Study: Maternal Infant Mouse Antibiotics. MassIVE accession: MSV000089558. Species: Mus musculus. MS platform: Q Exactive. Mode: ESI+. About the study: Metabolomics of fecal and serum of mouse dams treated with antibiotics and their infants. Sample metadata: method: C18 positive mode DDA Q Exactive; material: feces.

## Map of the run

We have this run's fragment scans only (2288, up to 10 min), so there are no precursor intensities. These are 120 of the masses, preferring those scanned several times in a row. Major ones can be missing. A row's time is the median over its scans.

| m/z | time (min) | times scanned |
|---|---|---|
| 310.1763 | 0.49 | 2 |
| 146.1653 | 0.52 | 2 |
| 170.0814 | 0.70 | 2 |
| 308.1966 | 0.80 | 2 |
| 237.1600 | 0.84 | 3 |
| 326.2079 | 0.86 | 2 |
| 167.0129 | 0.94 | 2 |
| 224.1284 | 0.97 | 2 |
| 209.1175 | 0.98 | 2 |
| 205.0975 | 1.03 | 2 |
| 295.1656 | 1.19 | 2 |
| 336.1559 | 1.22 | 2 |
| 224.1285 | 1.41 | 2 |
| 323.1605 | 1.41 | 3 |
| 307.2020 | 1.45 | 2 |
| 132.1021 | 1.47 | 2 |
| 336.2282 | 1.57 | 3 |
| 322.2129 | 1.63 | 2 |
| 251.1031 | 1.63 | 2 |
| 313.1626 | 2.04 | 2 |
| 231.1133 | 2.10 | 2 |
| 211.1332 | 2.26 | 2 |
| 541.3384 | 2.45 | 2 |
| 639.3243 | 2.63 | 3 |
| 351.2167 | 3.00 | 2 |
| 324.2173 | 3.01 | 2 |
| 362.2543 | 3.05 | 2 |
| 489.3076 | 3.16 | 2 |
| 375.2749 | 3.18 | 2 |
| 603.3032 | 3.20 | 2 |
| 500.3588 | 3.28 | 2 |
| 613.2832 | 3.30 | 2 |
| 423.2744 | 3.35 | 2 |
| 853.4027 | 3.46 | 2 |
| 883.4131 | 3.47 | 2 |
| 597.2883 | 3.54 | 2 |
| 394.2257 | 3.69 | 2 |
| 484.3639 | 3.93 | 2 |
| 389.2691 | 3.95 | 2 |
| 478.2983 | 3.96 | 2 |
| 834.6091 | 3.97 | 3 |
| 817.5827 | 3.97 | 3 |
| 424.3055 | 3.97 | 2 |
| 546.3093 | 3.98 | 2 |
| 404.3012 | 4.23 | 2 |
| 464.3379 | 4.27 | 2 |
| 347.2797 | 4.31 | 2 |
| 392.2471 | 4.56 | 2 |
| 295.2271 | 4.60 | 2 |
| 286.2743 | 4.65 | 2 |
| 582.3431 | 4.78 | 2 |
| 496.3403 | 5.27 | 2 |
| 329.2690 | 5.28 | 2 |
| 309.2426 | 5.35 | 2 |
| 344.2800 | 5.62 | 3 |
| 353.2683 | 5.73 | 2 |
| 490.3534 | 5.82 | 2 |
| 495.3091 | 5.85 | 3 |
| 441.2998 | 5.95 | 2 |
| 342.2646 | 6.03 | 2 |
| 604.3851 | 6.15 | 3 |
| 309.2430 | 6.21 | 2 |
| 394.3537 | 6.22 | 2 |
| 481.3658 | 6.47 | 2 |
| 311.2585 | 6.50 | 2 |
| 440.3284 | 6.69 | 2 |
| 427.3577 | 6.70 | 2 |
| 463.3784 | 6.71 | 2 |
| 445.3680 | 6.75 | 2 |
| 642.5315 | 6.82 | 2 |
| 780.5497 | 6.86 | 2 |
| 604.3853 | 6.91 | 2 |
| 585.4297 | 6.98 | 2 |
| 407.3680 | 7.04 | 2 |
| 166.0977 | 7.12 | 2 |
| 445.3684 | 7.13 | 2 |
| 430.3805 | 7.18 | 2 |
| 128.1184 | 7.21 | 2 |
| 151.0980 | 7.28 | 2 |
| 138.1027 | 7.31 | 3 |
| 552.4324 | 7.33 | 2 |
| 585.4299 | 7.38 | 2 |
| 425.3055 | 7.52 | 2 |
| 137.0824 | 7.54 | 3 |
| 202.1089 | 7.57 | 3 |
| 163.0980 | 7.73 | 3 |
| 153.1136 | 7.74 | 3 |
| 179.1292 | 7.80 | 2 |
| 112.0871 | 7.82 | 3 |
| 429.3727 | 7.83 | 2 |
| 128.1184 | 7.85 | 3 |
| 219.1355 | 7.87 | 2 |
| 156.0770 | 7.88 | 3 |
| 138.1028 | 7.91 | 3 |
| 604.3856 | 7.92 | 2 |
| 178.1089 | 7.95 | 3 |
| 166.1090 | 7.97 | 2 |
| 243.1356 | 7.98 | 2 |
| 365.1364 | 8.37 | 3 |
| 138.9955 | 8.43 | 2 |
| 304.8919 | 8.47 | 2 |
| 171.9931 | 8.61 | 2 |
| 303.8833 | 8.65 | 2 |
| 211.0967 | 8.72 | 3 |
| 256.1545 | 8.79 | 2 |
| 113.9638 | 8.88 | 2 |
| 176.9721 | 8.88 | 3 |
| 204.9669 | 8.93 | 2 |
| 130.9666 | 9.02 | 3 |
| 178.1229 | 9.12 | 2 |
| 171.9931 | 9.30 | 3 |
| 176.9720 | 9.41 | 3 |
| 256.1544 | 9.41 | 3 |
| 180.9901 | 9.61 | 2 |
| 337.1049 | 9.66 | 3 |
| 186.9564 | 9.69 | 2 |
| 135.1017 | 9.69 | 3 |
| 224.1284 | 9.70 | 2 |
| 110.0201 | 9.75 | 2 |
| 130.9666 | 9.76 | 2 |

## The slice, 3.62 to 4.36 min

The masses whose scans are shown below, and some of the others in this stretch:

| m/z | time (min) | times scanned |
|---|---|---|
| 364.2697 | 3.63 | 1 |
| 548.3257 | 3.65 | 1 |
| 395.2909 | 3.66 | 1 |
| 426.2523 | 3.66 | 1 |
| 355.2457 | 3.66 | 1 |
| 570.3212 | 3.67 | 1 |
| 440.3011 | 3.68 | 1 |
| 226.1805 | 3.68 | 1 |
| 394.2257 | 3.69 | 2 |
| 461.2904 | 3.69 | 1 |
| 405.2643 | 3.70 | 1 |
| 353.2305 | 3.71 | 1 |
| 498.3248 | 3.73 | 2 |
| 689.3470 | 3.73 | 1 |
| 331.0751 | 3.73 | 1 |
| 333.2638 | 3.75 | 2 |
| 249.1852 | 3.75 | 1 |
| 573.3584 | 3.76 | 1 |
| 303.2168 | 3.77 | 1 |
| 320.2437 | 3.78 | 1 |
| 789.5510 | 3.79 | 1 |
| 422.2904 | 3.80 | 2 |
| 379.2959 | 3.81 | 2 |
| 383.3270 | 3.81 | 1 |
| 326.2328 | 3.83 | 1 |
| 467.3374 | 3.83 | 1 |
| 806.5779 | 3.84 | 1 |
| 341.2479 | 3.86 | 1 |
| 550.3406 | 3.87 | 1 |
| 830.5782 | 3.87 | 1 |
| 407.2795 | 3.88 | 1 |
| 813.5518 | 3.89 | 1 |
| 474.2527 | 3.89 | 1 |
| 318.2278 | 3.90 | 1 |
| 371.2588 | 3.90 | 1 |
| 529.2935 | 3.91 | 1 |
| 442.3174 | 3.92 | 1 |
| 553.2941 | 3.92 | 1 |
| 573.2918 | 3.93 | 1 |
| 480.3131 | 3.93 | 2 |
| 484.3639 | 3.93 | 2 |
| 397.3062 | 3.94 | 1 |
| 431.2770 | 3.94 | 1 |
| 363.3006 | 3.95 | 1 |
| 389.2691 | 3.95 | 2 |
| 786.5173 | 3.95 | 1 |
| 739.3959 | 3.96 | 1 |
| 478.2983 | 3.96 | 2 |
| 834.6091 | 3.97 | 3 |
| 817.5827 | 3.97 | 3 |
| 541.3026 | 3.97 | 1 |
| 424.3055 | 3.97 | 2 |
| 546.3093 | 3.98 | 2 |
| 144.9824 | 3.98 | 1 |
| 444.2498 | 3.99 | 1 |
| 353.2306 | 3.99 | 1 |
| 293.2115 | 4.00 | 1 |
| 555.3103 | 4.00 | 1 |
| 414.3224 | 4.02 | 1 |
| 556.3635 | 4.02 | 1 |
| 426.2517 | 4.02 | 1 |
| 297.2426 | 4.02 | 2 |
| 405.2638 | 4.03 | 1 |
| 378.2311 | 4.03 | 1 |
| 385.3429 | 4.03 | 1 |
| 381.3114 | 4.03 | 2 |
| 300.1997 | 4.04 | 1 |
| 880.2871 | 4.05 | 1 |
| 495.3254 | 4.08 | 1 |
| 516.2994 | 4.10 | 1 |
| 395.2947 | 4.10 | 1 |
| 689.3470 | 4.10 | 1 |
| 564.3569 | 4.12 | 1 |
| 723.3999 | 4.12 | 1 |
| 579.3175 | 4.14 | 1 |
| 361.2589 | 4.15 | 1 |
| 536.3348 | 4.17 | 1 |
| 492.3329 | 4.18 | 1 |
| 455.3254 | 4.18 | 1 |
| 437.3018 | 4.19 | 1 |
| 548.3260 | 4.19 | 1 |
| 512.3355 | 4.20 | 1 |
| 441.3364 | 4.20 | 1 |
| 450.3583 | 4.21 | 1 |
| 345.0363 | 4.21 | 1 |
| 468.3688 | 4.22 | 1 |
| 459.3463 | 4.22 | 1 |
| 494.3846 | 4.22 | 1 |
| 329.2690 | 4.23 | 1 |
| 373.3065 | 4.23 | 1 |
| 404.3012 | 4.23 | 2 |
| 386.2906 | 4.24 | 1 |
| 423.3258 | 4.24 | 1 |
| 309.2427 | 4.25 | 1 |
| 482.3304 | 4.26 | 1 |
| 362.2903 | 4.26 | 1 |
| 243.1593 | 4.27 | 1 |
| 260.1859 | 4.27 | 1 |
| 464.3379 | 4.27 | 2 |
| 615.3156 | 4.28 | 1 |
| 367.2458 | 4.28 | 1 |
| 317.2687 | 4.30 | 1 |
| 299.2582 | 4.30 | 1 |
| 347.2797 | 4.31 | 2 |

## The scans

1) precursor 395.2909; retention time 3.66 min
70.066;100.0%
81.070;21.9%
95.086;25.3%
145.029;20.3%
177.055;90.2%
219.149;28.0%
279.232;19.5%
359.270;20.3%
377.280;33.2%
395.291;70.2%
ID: Tentative composition C22H39N2O4+. Estimated probability 0.78.
Annotated peaks:
70.066 = C4H8N+
81.070 = C6H9+
95.086 = C7H11+
145.029 = C9H5O2+
177.055 = C10H9O3+
219.149 = C13H19N2O+
279.232 = C18H31O2+
359.270 = C22H35N2O2+ loss of 2 H2O
377.280 = C22H37N2O3+ loss of H2O
395.291 = C22H39N2O4+ precursor

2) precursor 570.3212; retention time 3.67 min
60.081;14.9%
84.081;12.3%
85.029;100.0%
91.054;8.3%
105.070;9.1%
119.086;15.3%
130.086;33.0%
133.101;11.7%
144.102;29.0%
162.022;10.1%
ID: Tentative formulas, best first: C28H48N3O7S+, score 0.63; C36H44NO5+, score 0.12. Under C28H48N3O7S+: fragments: 162.022 C5H8NO3S+, 144.102 C7H14NO2+, 130.086 C6H12NO2+, 119.086 C9H11+, 105.070 C8H9+, 91.054 C7H7+, 85.029 C4H5O2+, 84.081 C5H10N+, 60.081 C3H10N+. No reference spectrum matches.

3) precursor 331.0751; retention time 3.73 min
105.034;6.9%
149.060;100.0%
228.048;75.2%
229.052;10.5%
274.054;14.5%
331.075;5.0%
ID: Tentative formulas, best first: C16H15N2O4S+, score 0.82. Top candidate: [M+H]+ of C16H14N2O4S. Under C16H15N2O4S+: assigned product ions: 274.054 C14H12NO3S+, 228.048 C13H10NOS+, 149.060 C9H9O2+, 105.034 C7H5O+. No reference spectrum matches.

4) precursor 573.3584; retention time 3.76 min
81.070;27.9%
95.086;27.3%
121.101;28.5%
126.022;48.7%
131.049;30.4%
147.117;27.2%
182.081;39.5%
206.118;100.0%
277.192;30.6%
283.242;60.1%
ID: Fragments with one fitting formula: 147.117 C11H15+, 95.086 C7H11+, 81.070 C6H9+. No formula scored well. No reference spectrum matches.

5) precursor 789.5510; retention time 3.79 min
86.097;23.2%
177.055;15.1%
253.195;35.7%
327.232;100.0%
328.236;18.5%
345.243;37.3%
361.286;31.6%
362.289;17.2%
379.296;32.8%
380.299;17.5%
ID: Fragments with one fitting formula: 86.097 C5H12N+. Often a marker: 86.097 (leucine or isoleucine immonium); isomers are possible. No formula scored well. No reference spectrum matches.

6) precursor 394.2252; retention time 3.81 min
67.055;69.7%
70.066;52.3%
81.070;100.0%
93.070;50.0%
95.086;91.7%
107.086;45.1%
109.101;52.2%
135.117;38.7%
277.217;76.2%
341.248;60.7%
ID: Tentative composition C18H36NO6S+. Estimated probability 0.59.
Annotated peaks:
67.055 = C5H7+
81.070 = C6H9+
93.070 = C7H9+
95.086 = C7H11+
107.086 = C8H11+
109.101 = C8H13+

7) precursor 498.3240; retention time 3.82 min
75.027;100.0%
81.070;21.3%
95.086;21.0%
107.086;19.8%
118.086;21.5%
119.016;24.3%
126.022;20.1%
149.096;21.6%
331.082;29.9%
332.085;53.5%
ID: C27H48NO5S+; most likely C27H47NO5S as [M+H]+. No structure assigned. This scan alone may not settle the call. Estimated probability 0.75.
Possible structures for C27H47NO5S [M+H]+ (probability):
CC(CCC(=O)NCCS(C)=O)C1CCC2C3C(O)CC4CC(O)CCC4(C)C3CC(O)C12C 0.48
other 0.52
Annotated peaks:
75.027 = C3H7S+
81.070 = C6H9+
95.086 = C7H11+
107.086 = C8H11+
118.086 = C5H12NO2+
119.016 = C4H7O2S+
126.022 = C2H8NO3S+
149.096 = C10H13O+

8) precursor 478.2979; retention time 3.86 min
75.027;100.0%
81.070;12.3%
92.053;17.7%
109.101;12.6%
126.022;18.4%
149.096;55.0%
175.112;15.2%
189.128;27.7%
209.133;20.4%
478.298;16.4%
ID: C27H44NO4S+; most likely C27H43NO4S as [M+H]+. No structure assigned. Estimated probability 0.85.
Possible structures for C27H43NO4S [M+H]+ (probability):
CSCCNC(=O)CCC(C)C1CCC2C3C(=O)CC4CC(O)CCC4(C)C3CC(=O)C12C (in silico) 0.15
CSCCNC(=O)CCC(C)C1CCC2C3C(=O)C(=O)C4CC(O)CCC4(C)C3CCC12C (in silico) 0.03
other 0.82
Annotated peaks:
75.027 = C3H7S+
81.070 = C6H9+
92.053 = C3H10NS+
109.101 = C8H13+
126.022 = C2H8NO3S+
149.096 = C10H13O+
175.112 = C12H15O+
189.128 = C13H17O+
209.133 = C16H17+
478.298 = C27H44NO4S+ precursor

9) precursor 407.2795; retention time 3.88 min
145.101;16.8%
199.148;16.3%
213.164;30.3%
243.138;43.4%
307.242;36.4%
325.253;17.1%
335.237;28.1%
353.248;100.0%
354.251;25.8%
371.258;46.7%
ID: Putatively 3-alpha-7-beta-12-keto (C24H38O5, [M+H]+): CC(CCC(=O)O)C1CCC2C3C(O)CC4CC(O)CCC4(C)C3CC(=O)C12C.
Annotated peaks:
145.101 = C11H13+
199.148 = C15H19+
213.164 = C16H21+
307.242 = C23H31+
325.253 = C23H33O+
335.237 = C24H31O+
353.248 = C24H33O2+ loss of 3 H2O
371.258 = C24H35O3+ loss of 2 H2O

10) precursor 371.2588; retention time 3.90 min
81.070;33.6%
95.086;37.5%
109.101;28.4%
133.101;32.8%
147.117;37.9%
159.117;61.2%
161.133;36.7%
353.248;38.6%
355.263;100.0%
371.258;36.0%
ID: Appears at about the same time as scan 9, and the two masses fit one molecule, C24H38O5, as [M+H]+ there and [M+H-2H2O]+ here. That would make the ion C24H35O3+.
Annotated peaks:
81.070 = C6H9+
95.086 = C7H11+
109.101 = C8H13+
147.117 = C11H15+
159.117 = C12H15+
161.133 = C12H17+
353.248 = C24H33O2+ loss of H2O
371.258 = C24H35O3+ precursor

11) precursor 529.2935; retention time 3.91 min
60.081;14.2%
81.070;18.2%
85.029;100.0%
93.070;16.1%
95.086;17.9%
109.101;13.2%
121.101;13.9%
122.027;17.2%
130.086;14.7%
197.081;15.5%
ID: Fragments with one fitting formula: 130.086 C6H12NO2+, 109.101 C8H13+, 95.086 C7H11+, 93.070 C7H9+, 85.029 C4H5O2+, 81.070 C6H9+, 60.081 C3H10N+. Often a marker: 85.029 (the acylcarnitine marker); isomers are possible. Tentative formulas, best first: C26H45N2O7S+, score 0.08. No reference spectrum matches.

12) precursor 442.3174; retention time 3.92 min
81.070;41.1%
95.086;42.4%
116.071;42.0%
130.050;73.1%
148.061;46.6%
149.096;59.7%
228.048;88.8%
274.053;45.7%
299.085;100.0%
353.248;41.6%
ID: Tentative composition C24H44NO6+. Estimated probability 0.85. Class: Steroids and steroid derivatives.
Annotated peaks:
81.070 = C6H9+
95.086 = C7H11+
149.096 = C10H13O+
353.248 = C24H33O2+

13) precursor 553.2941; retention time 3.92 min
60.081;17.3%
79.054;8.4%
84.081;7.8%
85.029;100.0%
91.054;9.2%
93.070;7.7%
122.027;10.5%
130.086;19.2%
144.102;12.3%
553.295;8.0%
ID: Fragments with one fitting formula: 144.102 C7H14NO2+, 130.086 C6H12NO2+, 93.070 C7H9+, 91.054 C7H7+, 85.029 C4H5O2+, 84.081 C5H10N+, 79.054 C6H7+, 60.081 C3H10N+. Often a marker: 85.029 (the acylcarnitine marker); isomers are possible. Tentative formulas, best first: C28H45N2O7S+, score 0.19. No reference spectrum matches.

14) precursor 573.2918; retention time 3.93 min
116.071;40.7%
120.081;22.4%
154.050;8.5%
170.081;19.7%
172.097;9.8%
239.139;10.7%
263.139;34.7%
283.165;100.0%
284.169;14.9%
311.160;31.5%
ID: Fragments with one fitting formula: 172.097 C8H14NO3+, 170.081 C8H12NO3+, 154.050 C7H8NO3+, 120.081 C8H10N+, 116.071 C5H10NO2+. Often a marker: 120.081 (phenylalanine immonium); isomers are possible. No formula scored well. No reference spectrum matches.

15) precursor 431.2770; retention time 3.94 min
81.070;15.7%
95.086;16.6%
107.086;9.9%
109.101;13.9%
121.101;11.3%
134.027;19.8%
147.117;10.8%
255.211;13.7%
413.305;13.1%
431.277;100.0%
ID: C24H40NaO5+; most likely C24H40O5 as [M+Na]+. No structure assigned. Estimated probability 0.94.
Annotated peaks:
81.070 = C6H9+
95.086 = C7H11+
107.086 = C8H11+
109.101 = C8H13+
147.117 = C11H15+
255.211 = C19H27+
431.277 = C24H40NaO5+ precursor

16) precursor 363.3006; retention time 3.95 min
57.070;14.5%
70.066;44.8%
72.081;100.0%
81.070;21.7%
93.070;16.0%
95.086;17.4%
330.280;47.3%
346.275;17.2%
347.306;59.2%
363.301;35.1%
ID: Composition C22H39N2O2+; not identified further. This scan alone may not settle the call. Estimated probability 0.92.
Annotated peaks:
57.070 = C4H9+
70.066 = C4H8N+
72.081 = C4H10N+
81.070 = C6H9+
93.070 = C7H9+
95.086 = C7H11+
346.275 = C22H36NO2+ loss of NH3
363.301 = C22H39N2O2+ precursor

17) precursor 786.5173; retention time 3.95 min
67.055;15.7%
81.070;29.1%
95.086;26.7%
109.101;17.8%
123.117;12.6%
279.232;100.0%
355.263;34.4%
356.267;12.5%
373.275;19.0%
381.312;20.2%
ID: Fragments with one fitting formula: 123.117 C9H15+, 109.101 C8H13+, 95.086 C7H11+, 81.070 C6H9+, 67.055 C5H7+. No formula scored well. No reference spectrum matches.

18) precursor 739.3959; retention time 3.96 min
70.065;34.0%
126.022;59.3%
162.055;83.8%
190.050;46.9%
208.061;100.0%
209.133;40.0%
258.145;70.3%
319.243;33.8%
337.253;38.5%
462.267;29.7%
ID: Fragments with one fitting formula: 70.065 C4H8N+. Often a marker: 70.065 (proline immonium); isomers are possible. Tentative formulas, best first: C36H59N4O10S+, score 0.15. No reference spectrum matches.

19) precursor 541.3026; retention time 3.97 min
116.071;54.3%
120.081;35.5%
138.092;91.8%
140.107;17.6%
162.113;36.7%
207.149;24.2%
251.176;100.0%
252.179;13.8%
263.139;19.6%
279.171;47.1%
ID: C29H41N4O6+; most likely C29H40N4O6 as [M+H]+. No structure assigned. Estimated probability 0.72.
Annotated peaks:
116.071 = C5H10NO2+
120.081 = C8H10N+
138.092 = C8H12NO+
140.107 = C8H14NO+
162.113 = C7H16NO3+
207.149 = C12H19N2O+
251.176 = C14H23N2O2+
263.139 = C14H19N2O3+
279.171 = C15H23N2O3+

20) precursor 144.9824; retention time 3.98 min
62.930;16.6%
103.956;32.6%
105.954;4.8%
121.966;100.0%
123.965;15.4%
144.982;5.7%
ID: Reads as inorganic or metal-containing ion. Estimated probability 0.80.

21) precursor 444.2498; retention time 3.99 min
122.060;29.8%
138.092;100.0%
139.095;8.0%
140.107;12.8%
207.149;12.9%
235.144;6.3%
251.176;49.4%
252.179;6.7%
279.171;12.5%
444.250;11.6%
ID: Tentative formulas, best first: C24H34N3O5+, score 0.64. Top candidate: [M+H]+ of C24H33N3O5. Under C24H34N3O5+: fragment formulas: 279.171 C15H23N2O3+, 251.176 C14H23N2O2+, 235.144 C13H19N2O2+, 207.149 C12H19N2O+, 140.107 C8H14NO+, 138.092 C8H12NO+, 122.060 C7H8NO+. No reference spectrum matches.

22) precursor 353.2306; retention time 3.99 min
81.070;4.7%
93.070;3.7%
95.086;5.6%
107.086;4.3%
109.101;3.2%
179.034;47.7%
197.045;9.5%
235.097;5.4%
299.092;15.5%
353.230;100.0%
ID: Tentative composition C18H34NaO5+. This scan alone may not settle the call.

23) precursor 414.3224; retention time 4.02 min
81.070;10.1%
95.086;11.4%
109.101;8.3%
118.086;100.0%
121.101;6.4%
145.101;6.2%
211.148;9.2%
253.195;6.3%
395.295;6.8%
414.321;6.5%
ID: C23H44NO5+; most likely C23H43NO5 as [M+H]+. No structure assigned. Estimated probability 0.79. Class: Fatty Acyls. This scan alone may not settle the call.
Annotated peaks:
81.070 = C6H9+
95.086 = C7H11+
109.101 = C8H13+
118.086 = C5H12NO2+
145.101 = C11H13+
211.148 = C16H19+
414.321 = C23H44NO5+ precursor

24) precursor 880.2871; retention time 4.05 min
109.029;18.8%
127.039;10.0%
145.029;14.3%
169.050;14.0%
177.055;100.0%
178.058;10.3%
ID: Tentatively COc1cc(C=CC(=O)OCC2OC(COC(C)=O)(OC3OC(COC(C)=O)C(O)C(OC(C)=O)C3OC(C)=O)C(OC(=O)C=Cc3ccc(O)c(OC)c3)C2O)ccc1O or a related isomer (C40H46O21, [M+NH4]+). Estimated probability 0.53.
Annotated peaks:
109.029 = C6H5O2+
127.039 = C6H7O3+
145.029 = C9H5O2+
169.050 = C8H9O4+
177.055 = C10H9O3+

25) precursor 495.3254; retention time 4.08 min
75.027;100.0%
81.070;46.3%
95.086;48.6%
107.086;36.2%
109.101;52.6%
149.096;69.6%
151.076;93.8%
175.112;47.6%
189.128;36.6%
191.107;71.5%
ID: C27H47N2O4S+; most likely C27H43NO4S as [M+NH4]+. No structure assigned. Estimated probability 0.87.
Annotated peaks:
75.027 = C3H7S+
81.070 = C6H9+
95.086 = C7H11+
107.086 = C8H11+
109.101 = C8H13+
149.096 = C10H13O+
151.076 = C9H11O2+
175.112 = C12H15O+
189.128 = C13H17O+
191.107 = C12H15O2+

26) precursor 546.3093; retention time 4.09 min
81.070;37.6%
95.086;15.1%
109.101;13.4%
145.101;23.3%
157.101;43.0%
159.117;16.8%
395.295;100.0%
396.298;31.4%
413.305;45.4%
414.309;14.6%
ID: C27H48NO8S+; most likely C27H44O8S as [M+NH4]+. No structure assigned. Estimated probability 0.92. Class: Steroids and steroid derivatives.
Annotated peaks:
81.070 = C6H9+
95.086 = C7H11+
109.101 = C8H13+
145.101 = C11H13+
157.101 = C12H13+
159.117 = C12H15+

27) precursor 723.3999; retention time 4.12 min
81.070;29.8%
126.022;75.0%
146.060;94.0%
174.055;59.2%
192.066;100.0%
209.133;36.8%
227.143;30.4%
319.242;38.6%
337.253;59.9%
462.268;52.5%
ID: Fragments with one fitting formula: 81.070 C6H9+. No formula scored well. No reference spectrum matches.

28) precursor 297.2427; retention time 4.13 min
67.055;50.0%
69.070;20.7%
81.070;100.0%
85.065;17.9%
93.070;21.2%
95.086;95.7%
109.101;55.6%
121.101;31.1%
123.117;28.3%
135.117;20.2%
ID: A weak lead: FA 18:1;O2, C18H34O4, [M+H-H2O]+. Estimated probability 0.55.
Annotated peaks:
67.055 = C5H7+
69.070 = C5H9+
81.070 = C6H9+
85.065 = C5H9O+
93.070 = C7H9+
95.086 = C7H11+
109.101 = C8H13+
123.117 = C9H15+

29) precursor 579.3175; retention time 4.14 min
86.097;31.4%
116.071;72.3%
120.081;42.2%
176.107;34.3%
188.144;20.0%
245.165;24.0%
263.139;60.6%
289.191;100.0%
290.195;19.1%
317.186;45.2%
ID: C32H43N4O6+; most likely C32H42N4O6 as [M+H]+. No structure assigned. Estimated probability 0.81.
Annotated peaks:
86.097 = C5H12N+
116.071 = C5H10NO2+
120.081 = C8H10N+
176.107 = C11H14NO+
188.144 = C13H18N+
245.165 = C15H21N2O+
263.139 = C14H19N2O3+
289.191 = C17H25N2O2+
317.186 = C18H25N2O3+

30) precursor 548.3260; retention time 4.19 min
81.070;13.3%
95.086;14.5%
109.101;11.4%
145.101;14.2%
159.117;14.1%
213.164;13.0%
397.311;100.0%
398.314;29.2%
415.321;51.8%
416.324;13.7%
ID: C27H50NO8S+; most likely C27H46O8S as [M+NH4]+. No structure assigned.

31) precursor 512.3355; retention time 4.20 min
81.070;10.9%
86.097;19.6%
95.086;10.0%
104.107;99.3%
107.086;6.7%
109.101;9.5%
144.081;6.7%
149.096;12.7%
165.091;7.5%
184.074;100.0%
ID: A weak lead: LPC 16:0;O, C24H50NO8P, [M+H]+. Estimated probability 0.93.
Annotated peaks:
81.070 = C6H9+
86.097 = C5H12N+
95.086 = C7H11+
104.107 = C5H14NO+
107.086 = C8H11+
109.101 = C8H13+
144.081 = C10H10N+
149.096 = C10H13O+
165.091 = C10H13O2+
184.074 = C5H15NO4P+

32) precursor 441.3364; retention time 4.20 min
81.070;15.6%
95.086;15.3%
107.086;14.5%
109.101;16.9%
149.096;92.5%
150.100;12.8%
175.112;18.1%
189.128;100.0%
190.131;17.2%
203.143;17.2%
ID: Composition C29H45O3+; not identified further. Estimated probability 0.93.
Annotated peaks:
81.070 = C6H9+
95.086 = C7H11+
107.086 = C8H11+
109.101 = C8H13+
149.096 = C10H13O+
175.112 = C12H15O+
189.128 = C13H17O+
203.143 = C14H19O+

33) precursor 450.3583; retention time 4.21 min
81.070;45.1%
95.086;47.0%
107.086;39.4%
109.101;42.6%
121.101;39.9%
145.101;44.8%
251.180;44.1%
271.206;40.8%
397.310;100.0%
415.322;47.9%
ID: C27H48NO4+; most likely C27H44O4 as [M+NH4]+. No structure assigned. Estimated probability 0.84.
Possible structures for C27H44O4 [M+NH4]+ (probability):
3beta,7alpha-Dihydroxy-5-cholestenoate, CC(CCCC(C)C1CCC2C3C(O)C=C4CC(O)CCC4(C)C3CCC12C)C(=O)O 0.17
CC(CCCC(C)C1CCC2C3=CCC4CC(O)CCC4(C)C3CC(O)C21C)C(=O)O (in silico) 0.03
other 0.80
Annotated peaks:
81.070 = C6H9+
95.086 = C7H11+
107.086 = C8H11+
109.101 = C8H13+
145.101 = C11H13+
397.310 = C27H41O2+ loss of 2 H2O + NH3
415.322 = C27H43O3+ loss of H2O + NH3

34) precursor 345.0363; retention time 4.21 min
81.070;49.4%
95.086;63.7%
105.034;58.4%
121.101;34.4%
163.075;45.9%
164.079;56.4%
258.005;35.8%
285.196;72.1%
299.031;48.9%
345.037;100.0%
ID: Tentative composition C16H13N2O3S2+. This scan alone may not settle the call.

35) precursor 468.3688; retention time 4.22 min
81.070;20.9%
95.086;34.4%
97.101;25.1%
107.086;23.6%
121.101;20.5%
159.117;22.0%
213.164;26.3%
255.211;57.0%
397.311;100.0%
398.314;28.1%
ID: Composition C27H50NO5+; not identified further. Estimated probability 1.00. Class: Steroids and steroid derivatives.
Annotated peaks:
81.070 = C6H9+
95.086 = C7H11+
97.101 = C7H13+
107.086 = C8H11+
159.117 = C12H15+
213.164 = C16H21+
255.211 = C19H27+
397.311 = C27H41O2+

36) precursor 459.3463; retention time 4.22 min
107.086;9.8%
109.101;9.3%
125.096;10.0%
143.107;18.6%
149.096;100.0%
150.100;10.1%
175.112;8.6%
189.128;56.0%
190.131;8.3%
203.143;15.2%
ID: Tentative composition C29H47O4+. Estimated probability 0.74.
Annotated peaks:
107.086 = C8H11+
109.101 = C8H13+
125.096 = C8H13O+
143.107 = C8H15O2+
149.096 = C10H13O+
175.112 = C12H15O+
189.128 = C13H17O+
203.143 = C14H19O+

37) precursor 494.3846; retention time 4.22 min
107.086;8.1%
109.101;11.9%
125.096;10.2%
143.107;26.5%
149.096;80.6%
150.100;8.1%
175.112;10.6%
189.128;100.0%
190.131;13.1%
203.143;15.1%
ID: C29H52NO5+; most likely C29H48O5 as [M+NH4]+. No structure assigned. Estimated probability 0.92.
Annotated peaks:
107.086 = C8H11+
109.101 = C8H13+
125.096 = C8H13O+
143.107 = C8H15O2+
149.096 = C10H13O+
175.112 = C12H15O+
189.128 = C13H17O+
203.143 = C14H19O+

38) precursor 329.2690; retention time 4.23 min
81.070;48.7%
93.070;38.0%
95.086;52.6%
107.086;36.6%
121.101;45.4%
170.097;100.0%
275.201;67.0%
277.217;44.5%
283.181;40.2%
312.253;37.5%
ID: C19H37O4+; most likely C19H36O4 as [M+H]+. No structure assigned. Estimated probability 0.83.
Annotated peaks:
81.070 = C6H9+
93.070 = C7H9+
95.086 = C7H11+
107.086 = C8H11+
277.217 = C18H29O2+

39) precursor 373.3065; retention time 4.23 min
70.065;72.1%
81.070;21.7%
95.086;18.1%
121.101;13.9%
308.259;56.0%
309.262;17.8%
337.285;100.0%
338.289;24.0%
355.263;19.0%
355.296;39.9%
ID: C20H41N2O4+; most likely C20H40N2O4 as [M+H]+. No structure assigned. Estimated probability 0.96.
Annotated peaks:
70.065 = C4H8N+
81.070 = C6H9+
95.086 = C7H11+
308.259 = C19H34NO2+
337.285 = C20H37N2O2+ loss of 2 H2O
355.296 = C20H39N2O3+ loss of H2O

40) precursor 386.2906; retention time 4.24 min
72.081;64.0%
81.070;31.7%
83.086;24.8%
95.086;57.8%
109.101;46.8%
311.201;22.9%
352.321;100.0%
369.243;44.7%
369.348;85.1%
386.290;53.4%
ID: Composition C21H40NO5+; not identified further. This scan alone may not settle the call. Estimated probability 0.97.
Annotated peaks:
72.081 = C4H10N+
81.070 = C6H9+
83.086 = C6H11+
95.086 = C7H11+
109.101 = C8H13+
386.290 = C21H40NO5+ precursor

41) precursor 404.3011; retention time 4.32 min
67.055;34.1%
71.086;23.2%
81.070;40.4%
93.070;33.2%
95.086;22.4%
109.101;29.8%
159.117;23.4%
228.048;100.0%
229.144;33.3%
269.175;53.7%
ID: C21H42NO6+; most likely C21H38O6 as [M+NH4]+. No structure assigned. Estimated probability 0.96.
Annotated peaks:
67.055 = C5H7+
71.086 = C5H11+
81.070 = C6H9+
93.070 = C7H9+
95.086 = C7H11+
109.101 = C8H13+
159.117 = C12H15+
229.144 = C12H21O4+

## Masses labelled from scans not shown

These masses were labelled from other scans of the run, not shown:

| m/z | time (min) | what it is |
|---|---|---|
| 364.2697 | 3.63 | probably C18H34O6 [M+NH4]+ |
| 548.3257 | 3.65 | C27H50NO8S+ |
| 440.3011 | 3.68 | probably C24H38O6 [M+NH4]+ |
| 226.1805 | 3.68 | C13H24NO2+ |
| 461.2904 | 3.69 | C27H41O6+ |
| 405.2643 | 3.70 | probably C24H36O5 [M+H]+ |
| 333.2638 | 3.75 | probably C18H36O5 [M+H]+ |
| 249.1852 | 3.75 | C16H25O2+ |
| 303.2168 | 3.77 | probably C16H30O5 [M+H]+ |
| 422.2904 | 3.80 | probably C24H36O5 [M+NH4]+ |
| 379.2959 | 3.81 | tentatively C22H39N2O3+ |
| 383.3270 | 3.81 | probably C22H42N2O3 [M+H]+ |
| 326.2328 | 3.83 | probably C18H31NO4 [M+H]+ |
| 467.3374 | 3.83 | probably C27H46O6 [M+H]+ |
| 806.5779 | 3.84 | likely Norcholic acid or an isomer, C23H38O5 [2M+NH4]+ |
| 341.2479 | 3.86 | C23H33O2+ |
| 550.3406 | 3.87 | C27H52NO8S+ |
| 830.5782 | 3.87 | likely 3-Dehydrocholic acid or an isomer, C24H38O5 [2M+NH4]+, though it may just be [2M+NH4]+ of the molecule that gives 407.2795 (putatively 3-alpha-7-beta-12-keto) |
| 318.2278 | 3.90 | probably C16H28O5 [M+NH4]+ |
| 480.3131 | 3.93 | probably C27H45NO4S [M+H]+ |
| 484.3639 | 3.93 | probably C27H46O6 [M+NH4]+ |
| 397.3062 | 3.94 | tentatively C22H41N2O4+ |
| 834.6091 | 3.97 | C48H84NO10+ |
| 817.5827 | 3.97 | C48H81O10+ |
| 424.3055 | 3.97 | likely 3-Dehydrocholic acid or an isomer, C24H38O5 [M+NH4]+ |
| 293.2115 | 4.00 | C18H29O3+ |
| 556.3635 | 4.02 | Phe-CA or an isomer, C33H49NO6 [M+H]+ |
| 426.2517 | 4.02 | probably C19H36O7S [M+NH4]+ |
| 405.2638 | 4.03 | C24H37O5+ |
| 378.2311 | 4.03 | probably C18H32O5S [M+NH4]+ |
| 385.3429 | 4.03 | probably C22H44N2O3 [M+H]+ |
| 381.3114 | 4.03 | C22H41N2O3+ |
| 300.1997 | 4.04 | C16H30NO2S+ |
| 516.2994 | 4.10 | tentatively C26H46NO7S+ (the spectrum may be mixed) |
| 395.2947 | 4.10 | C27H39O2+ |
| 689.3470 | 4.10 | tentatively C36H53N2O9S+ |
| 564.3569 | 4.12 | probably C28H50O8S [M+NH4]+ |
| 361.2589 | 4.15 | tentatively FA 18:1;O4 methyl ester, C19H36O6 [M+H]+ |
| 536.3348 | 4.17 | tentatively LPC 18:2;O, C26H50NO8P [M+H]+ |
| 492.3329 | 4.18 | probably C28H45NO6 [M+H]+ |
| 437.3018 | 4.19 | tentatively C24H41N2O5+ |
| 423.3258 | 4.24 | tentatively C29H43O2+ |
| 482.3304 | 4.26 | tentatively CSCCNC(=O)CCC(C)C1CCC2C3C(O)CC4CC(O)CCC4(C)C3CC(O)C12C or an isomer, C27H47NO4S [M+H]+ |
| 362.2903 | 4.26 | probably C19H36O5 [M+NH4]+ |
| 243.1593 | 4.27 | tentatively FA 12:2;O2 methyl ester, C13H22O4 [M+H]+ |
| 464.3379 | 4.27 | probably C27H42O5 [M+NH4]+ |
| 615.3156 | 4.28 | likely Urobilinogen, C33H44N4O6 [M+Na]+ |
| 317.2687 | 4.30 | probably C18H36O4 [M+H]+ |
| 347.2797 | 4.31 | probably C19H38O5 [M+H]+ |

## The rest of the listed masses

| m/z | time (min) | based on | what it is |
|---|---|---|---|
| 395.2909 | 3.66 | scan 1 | tentatively C22H39N2O4+ |
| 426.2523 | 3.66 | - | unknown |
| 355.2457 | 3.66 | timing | probably [M+Na]+ of the molecule that gives 333.2638 (C18H36O5) |
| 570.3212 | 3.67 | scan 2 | unknown |
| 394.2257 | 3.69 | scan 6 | tentatively C18H36NO6S+ |
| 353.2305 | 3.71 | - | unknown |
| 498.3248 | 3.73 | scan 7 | probably C27H47NO5S [M+H]+ |
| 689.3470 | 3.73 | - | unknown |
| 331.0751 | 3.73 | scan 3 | unknown |
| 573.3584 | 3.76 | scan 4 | unknown |
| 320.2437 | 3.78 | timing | probably [M+NH4]+ of the molecule that gives 303.2168 (C16H30O5) |
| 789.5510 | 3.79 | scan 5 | unknown |
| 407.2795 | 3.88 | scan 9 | putatively 3-alpha-7-beta-12-keto, C24H38O5 [M+H]+ |
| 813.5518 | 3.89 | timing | probably [2M+H]+ of the molecule that gives 407.2795 (putatively 3-alpha-7-beta-12-keto) |
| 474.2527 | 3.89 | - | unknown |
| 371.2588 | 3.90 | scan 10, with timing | probably [M+H-2H2O]+ of the molecule that gives 407.2795 (putatively 3-alpha-7-beta-12-keto) |
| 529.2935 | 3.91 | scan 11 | unknown |
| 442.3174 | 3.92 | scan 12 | tentatively C24H44NO6+ |
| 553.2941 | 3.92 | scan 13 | unknown |
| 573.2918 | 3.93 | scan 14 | unknown |
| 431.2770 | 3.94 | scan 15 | probably C24H40O5 [M+Na]+ |
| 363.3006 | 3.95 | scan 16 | probably C22H39N2O2+ |
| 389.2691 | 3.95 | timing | probably [M+H-H2O]+ of the molecule that gives 407.2795 (putatively 3-alpha-7-beta-12-keto) |
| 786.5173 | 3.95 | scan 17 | unknown |
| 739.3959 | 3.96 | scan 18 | unknown |
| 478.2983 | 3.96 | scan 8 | probably C27H43NO4S [M+H]+ |
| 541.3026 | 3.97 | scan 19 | probably C29H40N4O6 [M+H]+ |
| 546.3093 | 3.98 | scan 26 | probably C27H44O8S [M+NH4]+ |
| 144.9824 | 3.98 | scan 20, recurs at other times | probably an inorganic or metal-containing ion (perhaps background, or a peak's tail) |
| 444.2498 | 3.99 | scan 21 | unknown |
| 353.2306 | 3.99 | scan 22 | tentatively C18H34NaO5+ |
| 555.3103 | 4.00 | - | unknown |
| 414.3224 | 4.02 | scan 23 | probably C23H43NO5 [M+H]+ |
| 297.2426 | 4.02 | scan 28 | tentatively FA 18:1;O2, C18H34O4 [M+H-H2O]+ |
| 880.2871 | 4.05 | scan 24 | tentatively COc1cc(C=CC(=O)OCC2OC(COC(C)=O)(OC3OC(COC(C)=O)C(O)C(OC(C)=O)C3OC(C)=O)C(OC(=O)C=Cc3ccc(O)c(OC)c3)C2O)ccc1O or an isomer, C40H46O21 [M+NH4]+ |
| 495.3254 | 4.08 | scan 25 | probably C27H43NO4S [M+NH4]+ |
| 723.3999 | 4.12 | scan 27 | unknown |
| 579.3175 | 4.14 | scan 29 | probably C32H42N4O6 [M+H]+ |
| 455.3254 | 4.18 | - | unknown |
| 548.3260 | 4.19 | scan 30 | probably C27H46O8S [M+NH4]+ |
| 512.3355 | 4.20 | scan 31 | tentatively LPC 16:0;O, C24H50NO8P [M+H]+ |
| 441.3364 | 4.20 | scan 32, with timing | probably [M+H-2H2O]+ of the molecule that gives 494.3846 (C29H48O5) |
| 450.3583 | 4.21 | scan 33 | probably C27H44O4 [M+NH4]+ |
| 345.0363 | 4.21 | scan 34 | tentatively C16H13N2O3S2+ |
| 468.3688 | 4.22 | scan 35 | C27H50NO5+ |
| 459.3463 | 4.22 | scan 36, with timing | probably [M+H-H2O]+ of the molecule that gives 494.3846 (C29H48O5) |
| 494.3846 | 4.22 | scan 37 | probably C29H48O5 [M+NH4]+ |
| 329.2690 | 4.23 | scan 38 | probably C19H36O4 [M+H]+ |
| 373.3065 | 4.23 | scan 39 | probably C20H40N2O4 [M+H]+ |
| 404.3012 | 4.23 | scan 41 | probably C21H38O6 [M+NH4]+ |
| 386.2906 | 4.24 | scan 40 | probably C21H40NO5+ |
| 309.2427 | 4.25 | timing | probably [M+H-2H2O]+ of the molecule that gives 362.2903 (C19H36O5) |
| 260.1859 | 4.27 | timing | probably [M+NH4]+ of the molecule that gives 243.1593 (tentatively FA 12:2;O2 methyl ester) |
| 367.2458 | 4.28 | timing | probably [M+Na]+ of the molecule that gives 362.2903 (C19H36O5) |
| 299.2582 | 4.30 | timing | probably [M+H-H2O]+ of the molecule that gives 317.2687 (C18H36O4) |

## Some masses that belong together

- At 3.75 min, 2 masses probably come from one molecule, C18H36O5: 333.2638 [M+H]+ and 355.2457 [M+Na]+.
- At 3.77 min, 2 masses probably come from one molecule, C16H30O5: 303.2168 [M+H]+ and 320.2437 [M+NH4]+.
- At 3.88 min, 4 masses probably come from one molecule, putatively 3-alpha-7-beta-12-keto (C24H38O5): 407.2795 [M+H]+, 389.2691 [M+H-H2O]+, 371.2588 [M+H-2H2O]+ and 813.5518 [2M+H]+.
- At 4.22 min, 3 masses probably come from one molecule, C29H48O5: 494.3846 [M+NH4]+, 459.3463 [M+H-H2O]+ and 441.3364 [M+H-2H2O]+.
- At 4.26 min, 3 masses probably come from one molecule, C19H36O5: 362.2903 [M+NH4]+, 367.2458 [M+Na]+ and 309.2427 [M+H-2H2O]+.
- At 4.27 min, 2 masses probably come from one molecule, tentatively FA 12:2;O2 methyl ester (C13H22O4): 243.1593 [M+H]+ and 260.1859 [M+NH4]+.
- At 4.30 min, 2 masses probably come from one molecule, C18H36O4: 317.2687 [M+H]+ and 299.2582 [M+H-H2O]+.